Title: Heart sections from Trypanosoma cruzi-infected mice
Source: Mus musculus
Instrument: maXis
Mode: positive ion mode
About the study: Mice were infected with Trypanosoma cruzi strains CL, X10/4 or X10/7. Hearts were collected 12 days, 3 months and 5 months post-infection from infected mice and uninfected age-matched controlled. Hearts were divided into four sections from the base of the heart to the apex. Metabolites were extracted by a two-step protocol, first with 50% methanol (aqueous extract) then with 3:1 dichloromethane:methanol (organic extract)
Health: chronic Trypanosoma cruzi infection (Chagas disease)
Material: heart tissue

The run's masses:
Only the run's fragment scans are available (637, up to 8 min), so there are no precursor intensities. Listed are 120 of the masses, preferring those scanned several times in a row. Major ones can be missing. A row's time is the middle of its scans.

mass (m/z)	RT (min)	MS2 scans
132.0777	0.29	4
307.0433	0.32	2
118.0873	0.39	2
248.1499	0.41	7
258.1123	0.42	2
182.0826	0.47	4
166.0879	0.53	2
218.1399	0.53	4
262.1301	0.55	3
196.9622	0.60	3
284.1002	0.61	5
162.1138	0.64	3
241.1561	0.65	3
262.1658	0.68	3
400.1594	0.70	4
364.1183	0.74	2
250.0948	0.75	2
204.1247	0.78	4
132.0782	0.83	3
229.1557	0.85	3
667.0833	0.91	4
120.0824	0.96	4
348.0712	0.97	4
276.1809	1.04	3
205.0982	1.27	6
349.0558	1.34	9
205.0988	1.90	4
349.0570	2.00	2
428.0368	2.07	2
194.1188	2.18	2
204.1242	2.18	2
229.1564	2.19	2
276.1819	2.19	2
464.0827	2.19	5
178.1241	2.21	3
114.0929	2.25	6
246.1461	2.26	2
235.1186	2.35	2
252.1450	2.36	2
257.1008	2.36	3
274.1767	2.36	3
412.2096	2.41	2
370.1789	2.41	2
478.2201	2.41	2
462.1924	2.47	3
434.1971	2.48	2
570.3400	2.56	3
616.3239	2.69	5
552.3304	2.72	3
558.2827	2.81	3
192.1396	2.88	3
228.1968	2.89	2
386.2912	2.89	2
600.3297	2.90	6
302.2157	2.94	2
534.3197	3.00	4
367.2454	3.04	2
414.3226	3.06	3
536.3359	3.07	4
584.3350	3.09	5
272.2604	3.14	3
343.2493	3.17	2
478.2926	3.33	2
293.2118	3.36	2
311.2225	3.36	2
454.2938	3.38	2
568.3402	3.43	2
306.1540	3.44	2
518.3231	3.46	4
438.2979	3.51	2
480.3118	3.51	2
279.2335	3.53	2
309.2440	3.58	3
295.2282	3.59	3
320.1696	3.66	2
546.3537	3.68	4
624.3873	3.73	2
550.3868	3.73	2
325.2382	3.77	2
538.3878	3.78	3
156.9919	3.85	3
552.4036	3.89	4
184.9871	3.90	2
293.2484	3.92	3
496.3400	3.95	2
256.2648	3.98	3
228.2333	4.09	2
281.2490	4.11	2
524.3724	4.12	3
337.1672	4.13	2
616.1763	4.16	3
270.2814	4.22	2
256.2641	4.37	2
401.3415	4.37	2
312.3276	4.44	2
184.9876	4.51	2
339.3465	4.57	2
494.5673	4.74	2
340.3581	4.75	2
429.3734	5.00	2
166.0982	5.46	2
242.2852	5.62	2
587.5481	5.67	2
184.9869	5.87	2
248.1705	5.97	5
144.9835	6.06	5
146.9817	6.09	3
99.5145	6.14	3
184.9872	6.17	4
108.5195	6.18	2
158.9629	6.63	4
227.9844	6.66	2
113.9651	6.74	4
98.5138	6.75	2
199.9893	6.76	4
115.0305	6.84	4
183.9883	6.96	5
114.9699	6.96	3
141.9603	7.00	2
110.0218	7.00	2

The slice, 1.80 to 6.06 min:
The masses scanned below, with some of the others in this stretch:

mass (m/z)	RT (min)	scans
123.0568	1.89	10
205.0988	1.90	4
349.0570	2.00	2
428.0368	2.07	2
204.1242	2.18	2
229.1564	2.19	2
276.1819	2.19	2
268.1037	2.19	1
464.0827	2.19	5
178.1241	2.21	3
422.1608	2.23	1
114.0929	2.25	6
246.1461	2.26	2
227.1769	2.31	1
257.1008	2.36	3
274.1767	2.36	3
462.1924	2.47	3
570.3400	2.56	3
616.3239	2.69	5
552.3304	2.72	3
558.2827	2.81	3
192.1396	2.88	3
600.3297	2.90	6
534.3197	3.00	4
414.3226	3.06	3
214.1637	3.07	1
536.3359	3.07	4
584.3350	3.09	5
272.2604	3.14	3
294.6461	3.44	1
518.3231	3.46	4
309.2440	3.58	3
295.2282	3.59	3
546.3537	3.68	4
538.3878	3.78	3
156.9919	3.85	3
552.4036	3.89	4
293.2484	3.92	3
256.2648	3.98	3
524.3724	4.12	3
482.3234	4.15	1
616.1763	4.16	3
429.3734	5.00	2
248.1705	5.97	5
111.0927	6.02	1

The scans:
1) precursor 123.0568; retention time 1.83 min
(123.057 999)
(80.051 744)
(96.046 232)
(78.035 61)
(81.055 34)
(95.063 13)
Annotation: Best ion formula, uncertain: C4H12O2P+. Possibly formed in the source.

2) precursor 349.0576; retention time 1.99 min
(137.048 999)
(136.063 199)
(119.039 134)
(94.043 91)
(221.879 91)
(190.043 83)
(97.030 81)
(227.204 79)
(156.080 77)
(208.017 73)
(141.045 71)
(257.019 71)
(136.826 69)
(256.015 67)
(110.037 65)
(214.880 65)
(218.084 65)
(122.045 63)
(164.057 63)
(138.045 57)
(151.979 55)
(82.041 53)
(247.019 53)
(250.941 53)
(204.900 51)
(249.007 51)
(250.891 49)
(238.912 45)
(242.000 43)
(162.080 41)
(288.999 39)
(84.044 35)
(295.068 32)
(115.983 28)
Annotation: Best ion formula, uncertain: C10H14N4O8P+. (p = 0.66).
Candidates for C10H13N4O8P [M+H]+, with the chance of each:
  0.36 Inosine-5'-monophosphate, O=c1nc[nH]c2c1ncn2C1OC(COP(=O)(O)O)C(O)C1O
  0.64 something else
Assigned peaks:
  256.015 C8H7N3O5P+ (C2H7NO3 lost)
  208.017 C9H7NO3P+
  164.057 C5H10NO5+
  141.045 C9H5N2+
  122.045 C3H8NO4+
  97.030 C5H5O2+

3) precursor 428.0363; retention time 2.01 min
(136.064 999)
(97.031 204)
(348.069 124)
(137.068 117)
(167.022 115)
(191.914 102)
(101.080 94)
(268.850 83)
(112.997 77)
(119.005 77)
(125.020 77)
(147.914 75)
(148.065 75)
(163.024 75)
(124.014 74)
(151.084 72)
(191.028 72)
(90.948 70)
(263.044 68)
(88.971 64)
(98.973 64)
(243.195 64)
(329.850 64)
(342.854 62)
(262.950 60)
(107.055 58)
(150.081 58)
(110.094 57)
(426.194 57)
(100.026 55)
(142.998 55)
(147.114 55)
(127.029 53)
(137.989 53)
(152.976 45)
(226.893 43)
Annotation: Likely Adenosine 5'-diphosphate, Nc1ncnc2c1ncn2C1OC(COP(=O)(O)OP(=O)(O)O)C(O)C1O or a close isomer (C10H15N5O10P2, [M+H]+). (p = 0.72). Class: Purine nucleotides.
Candidates for C10H15N5O10P2 [M+H]+, with the chance of each:
  0.22 Adenosine 5'-diphosphate, Nc1ncnc2c1ncn2C1OC(COP(=O)(O)OP(=O)(O)O)C(O)C1O
  0.12 Adenosine 3',5'-diphosphate, Nc1ncnc2c1ncn2C1OC(COP(=O)(O)O)C(OP(=O)(O)O)C1O
  0.07 adenosine-2'-5'-diphosphate, Nc1ncnc2c1ncn2C1OC(COP(=O)(O)O)C(O)C1OP(=O)(O)O
  0.03 Nc1ncnc2c1ncn2C1OC(CO)C(OP(=O)(O)OP(=O)(O)O)C1O
  0.56 something else
Assigned peaks:
  142.998 C5H3O5+
  124.014 C4H2N3O2+
  97.031 C5H5O2+

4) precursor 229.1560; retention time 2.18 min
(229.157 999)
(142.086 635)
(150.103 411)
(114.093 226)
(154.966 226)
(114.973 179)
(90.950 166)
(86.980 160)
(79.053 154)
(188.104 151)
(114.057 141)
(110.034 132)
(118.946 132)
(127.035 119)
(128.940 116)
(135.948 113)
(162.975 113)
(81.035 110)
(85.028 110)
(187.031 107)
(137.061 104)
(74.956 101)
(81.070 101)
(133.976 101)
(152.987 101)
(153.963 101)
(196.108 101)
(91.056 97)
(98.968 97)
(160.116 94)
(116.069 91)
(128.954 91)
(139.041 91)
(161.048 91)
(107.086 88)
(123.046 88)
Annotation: Best ion formula, uncertain: C11H21N2O3+. This scan alone may not settle the call.

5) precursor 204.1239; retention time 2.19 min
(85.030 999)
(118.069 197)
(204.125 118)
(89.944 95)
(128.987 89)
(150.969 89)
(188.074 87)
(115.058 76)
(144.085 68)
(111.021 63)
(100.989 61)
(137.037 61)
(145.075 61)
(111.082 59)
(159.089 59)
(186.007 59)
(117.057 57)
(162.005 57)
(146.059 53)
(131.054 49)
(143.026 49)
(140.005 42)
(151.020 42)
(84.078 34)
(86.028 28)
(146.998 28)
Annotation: Best ion formula, uncertain: C9H18NO4+. (p = 0.88).
Assigned peaks:
  204.125 C9H18NO4+ (precursor)
  117.057 C5H9O3+ (C4H9NO lost)
  111.082 C7H11O+ (C2H7NO3 lost)
  100.989 C3HO4+
  85.030 C4H5O2+

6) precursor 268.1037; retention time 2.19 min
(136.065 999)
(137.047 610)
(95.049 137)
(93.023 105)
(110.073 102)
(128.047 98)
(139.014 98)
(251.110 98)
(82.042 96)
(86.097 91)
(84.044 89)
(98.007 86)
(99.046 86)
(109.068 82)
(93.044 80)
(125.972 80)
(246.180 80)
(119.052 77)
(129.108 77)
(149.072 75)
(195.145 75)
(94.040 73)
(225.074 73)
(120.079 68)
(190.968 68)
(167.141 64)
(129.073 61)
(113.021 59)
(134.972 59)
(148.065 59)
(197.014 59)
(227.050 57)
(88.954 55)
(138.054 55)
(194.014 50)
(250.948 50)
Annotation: Tentatively Adenosine, Nc1ncnc2c1ncn2C1OC(CO)C(O)C1O or a related isomer (C10H13N5O4, [M+H]+). (p = 0.68).
Candidates for C10H13N5O4 [M+H]+, with the chance of each:
  0.16 Adenosine, Nc1ncnc2c1ncn2C1OC(CO)C(O)C1O
  0.04 2-(6-aminopurin-9-yl)-5-methoxyoxolane-3,4-diol, COC1OC(n2cnc3c(N)ncnc32)C(O)C1O
  0.03 2-(6-aminopurin-9-yl)oxane-3,4,5-triol, Nc1ncnc2c1ncn2C1OCC(O)C(O)C1O
  0.77 something else
Assigned peaks:
  149.072 C8H9N2O+
  139.014 C5H3N2O3+
  137.047 C5H5N4O+
  128.047 C4H6N3O2+
  120.079 C3H10N3O2+
  110.073 C5H8N3+
  99.046 C5H7O2+
  95.049 C6H7O+
  94.040 C4H4N3+
  82.042 C3H4N3+

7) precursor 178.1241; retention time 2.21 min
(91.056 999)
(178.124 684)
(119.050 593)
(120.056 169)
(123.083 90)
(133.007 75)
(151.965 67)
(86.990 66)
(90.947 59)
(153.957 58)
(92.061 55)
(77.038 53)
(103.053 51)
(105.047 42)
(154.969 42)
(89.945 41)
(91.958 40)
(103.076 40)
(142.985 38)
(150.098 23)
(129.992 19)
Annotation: The ion is C11H16NO+. This scan alone may not settle the call. (p = 0.95).
Assigned peaks:
  178.124 C11H16NO+ (precursor)
  123.083 C8H11O+ (C3H5N lost)
  119.050 C8H7O+ (C3H9N lost)
  103.053 C8H7+ (C3H9NO lost)
  91.056 C7H7+ (C4H9NO lost)
  77.038 C6H5+

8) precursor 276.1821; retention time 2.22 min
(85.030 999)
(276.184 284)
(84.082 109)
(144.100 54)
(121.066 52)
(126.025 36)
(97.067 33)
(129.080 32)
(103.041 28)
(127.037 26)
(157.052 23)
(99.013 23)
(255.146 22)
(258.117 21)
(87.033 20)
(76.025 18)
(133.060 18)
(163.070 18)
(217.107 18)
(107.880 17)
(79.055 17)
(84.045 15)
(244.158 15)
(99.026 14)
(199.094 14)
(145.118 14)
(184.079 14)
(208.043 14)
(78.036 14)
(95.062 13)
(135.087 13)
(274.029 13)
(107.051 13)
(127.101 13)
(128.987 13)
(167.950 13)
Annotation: Best ion formula, uncertain: C13H26NO5+. (p = 0.57).
Assigned peaks:
  276.184 C13H26NO5+ (precursor)
  121.066 C8H9O+
  85.030 C4H5O2+
  84.082 C5H10N+

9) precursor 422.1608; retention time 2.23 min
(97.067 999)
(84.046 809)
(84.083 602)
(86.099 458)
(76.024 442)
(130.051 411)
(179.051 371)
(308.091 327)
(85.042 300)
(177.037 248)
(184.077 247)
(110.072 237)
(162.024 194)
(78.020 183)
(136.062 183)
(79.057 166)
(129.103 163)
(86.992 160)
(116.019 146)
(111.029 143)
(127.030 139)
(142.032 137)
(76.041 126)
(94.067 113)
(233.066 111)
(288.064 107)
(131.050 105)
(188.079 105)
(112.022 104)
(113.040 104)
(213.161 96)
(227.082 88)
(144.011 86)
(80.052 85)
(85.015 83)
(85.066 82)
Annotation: Ion C16H28N3O8S+, likely [M+H]+ of C16H27N3O8S; structure open. (p = 0.75). Class: Carboxylic acids and derivatives.
Assigned peaks:
  227.082 C13H11N2O2+
  213.161 C11H21N2O2+
  162.024 C5H8NO3S+
  142.032 C6H8NOS+
  136.062 C4H10NO4+
  131.050 C9H7O+
  130.051 C5H8NO3+
  129.103 C6H13N2O+
  113.040 C9H5+
  112.022 C5H6NS+
  110.072 C5H8N3+
  97.067 C6H9O+
  94.067 C6H8N+
  86.992 C3H3OS+
  86.099 C5H12N+
  85.066 C5H9O+
  84.083 C5H10N+
  84.046 C4H6NO+
  80.052 C5H6N+
  78.020 CH4NO3+
  76.041 C2H6NO2+

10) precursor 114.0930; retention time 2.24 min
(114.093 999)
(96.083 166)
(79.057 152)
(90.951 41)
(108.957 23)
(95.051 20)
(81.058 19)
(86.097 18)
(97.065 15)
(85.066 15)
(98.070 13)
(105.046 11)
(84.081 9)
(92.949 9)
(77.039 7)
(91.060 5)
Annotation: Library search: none. Formula: undetermined. Neutral losses: H2O to 96.083, H2O + NH3 to 79.057. By mass alone: 96.083 C6H10N+, 86.097 C5H12N+, 84.081 C5H10N+.

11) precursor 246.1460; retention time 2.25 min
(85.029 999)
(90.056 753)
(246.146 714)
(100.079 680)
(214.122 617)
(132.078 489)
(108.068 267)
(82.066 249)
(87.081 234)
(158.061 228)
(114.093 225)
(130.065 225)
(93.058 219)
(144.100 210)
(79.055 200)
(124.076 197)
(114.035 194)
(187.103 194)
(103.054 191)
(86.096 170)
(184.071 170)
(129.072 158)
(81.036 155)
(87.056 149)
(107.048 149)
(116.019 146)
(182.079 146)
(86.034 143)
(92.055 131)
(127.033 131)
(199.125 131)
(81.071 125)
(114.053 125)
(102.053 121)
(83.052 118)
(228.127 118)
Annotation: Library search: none. Formula: undetermined. Neutral losses: CH4O to 214.122. By mass alone: 90.056 C3H8NO2+, 87.056 C3H7N2O+, 86.096 C5H12N+, 82.066 C5H8N+, 81.071 C6H9+, 79.055 C6H7+.

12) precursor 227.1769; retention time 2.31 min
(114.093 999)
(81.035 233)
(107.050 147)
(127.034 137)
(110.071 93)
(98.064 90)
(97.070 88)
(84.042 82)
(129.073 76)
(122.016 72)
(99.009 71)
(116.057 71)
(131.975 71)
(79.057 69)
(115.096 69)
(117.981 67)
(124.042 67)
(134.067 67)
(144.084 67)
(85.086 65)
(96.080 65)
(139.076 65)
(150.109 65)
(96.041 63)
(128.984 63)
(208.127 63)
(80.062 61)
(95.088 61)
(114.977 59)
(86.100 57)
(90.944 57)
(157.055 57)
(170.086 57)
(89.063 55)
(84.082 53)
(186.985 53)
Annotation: Best ion formula, uncertain: C12H23N2O2+. This scan alone may not settle the call. (p = 0.79).
Assigned peaks:
  139.076 C8H11O2+ (C4H12N2 lost)
  124.042 C6H6NO2+
  114.093 C6H12NO+
  107.050 C7H7O+
  96.080 C6H10N+
  84.082 C5H10N+
  81.035 C5H5O+

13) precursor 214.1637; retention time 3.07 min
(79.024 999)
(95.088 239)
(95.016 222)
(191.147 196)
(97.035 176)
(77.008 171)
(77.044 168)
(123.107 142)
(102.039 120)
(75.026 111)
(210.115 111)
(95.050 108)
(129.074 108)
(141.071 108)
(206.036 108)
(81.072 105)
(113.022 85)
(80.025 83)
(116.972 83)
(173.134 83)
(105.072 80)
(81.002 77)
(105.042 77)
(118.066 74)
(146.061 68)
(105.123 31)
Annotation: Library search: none. Formula: undetermined. By mass alone: 81.072 C6H9+.

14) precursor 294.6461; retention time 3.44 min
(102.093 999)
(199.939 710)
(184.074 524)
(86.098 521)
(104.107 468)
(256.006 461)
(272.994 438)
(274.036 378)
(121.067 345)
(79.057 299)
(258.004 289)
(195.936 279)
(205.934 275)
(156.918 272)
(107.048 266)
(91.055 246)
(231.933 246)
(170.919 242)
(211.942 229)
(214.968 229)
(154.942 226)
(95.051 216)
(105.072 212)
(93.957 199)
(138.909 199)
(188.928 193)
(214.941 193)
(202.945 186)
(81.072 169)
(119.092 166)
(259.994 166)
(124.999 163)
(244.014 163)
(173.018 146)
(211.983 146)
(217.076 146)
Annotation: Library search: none. Formula: undetermined. By mass alone: 86.098 C5H12N+.

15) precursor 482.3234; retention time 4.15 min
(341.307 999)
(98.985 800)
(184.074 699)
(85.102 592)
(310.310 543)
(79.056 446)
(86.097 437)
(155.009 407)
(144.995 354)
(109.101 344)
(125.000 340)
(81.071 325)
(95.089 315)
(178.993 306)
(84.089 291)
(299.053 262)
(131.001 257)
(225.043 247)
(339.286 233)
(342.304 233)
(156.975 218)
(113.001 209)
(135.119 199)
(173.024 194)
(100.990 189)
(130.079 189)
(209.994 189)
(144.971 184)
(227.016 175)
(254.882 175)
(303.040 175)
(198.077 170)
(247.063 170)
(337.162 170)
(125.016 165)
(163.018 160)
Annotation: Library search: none. Formula: undetermined. Neutral losses: C2H8NO4P to 341.307. By mass alone: 135.119 C10H15+, 86.097 C5H12N+, 85.102 C6H13+, 81.071 C6H9+, 79.056 C6H7+.

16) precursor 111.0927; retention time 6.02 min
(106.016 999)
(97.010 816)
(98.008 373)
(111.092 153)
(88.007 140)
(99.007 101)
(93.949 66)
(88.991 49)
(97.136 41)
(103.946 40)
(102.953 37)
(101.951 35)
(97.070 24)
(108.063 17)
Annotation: Best ion formula, uncertain: C6H11N2+. Much of the strong signal is not assigned to this ion.

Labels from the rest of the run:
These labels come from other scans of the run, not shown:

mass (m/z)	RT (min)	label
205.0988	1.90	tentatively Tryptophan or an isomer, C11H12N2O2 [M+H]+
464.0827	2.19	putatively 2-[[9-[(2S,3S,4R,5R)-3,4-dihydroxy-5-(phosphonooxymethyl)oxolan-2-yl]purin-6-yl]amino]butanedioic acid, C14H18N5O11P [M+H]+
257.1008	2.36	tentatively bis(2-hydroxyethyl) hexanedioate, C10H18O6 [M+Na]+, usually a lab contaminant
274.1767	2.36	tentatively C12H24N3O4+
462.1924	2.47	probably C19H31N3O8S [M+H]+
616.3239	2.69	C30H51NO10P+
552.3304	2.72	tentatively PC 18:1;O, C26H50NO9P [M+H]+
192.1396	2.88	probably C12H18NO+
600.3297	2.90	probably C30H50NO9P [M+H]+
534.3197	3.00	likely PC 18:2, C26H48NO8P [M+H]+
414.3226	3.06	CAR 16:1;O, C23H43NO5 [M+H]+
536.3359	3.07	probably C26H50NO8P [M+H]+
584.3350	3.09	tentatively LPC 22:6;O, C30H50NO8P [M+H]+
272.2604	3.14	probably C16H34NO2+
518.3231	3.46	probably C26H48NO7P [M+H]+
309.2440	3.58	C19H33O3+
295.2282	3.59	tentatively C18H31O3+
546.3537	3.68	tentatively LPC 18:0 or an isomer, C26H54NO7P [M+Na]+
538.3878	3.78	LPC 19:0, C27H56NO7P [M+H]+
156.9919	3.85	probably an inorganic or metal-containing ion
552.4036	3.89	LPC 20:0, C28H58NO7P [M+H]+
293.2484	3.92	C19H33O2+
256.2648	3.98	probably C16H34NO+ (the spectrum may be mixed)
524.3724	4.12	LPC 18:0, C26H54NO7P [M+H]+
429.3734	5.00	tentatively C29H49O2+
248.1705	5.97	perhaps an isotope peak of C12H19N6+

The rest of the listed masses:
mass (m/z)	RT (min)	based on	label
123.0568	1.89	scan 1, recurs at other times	tentatively C4H12O2P+ (perhaps background, or a peak's tail)
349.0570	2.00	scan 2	tentatively C10H14N4O8P+
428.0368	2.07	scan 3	likely Adenosine 5'-diphosphate or an isomer, C10H15N5O10P2 [M+H]+
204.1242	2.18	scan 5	tentatively C9H18NO4+
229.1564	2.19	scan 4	tentatively C11H21N2O3+
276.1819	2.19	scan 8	tentatively C13H26NO5+
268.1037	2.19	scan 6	tentatively Adenosine or an isomer, C10H13N5O4 [M+H]+
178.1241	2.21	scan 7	probably C11H16NO+
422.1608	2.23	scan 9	probably C16H27N3O8S [M+H]+
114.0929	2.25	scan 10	unknown
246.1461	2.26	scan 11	unknown
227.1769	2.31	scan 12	tentatively C12H23N2O2+
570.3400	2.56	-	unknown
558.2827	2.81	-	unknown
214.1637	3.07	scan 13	unknown
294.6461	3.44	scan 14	unknown
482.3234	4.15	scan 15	unknown
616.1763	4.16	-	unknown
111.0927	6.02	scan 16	tentatively C6H11N2+ (the spectrum may be mixed)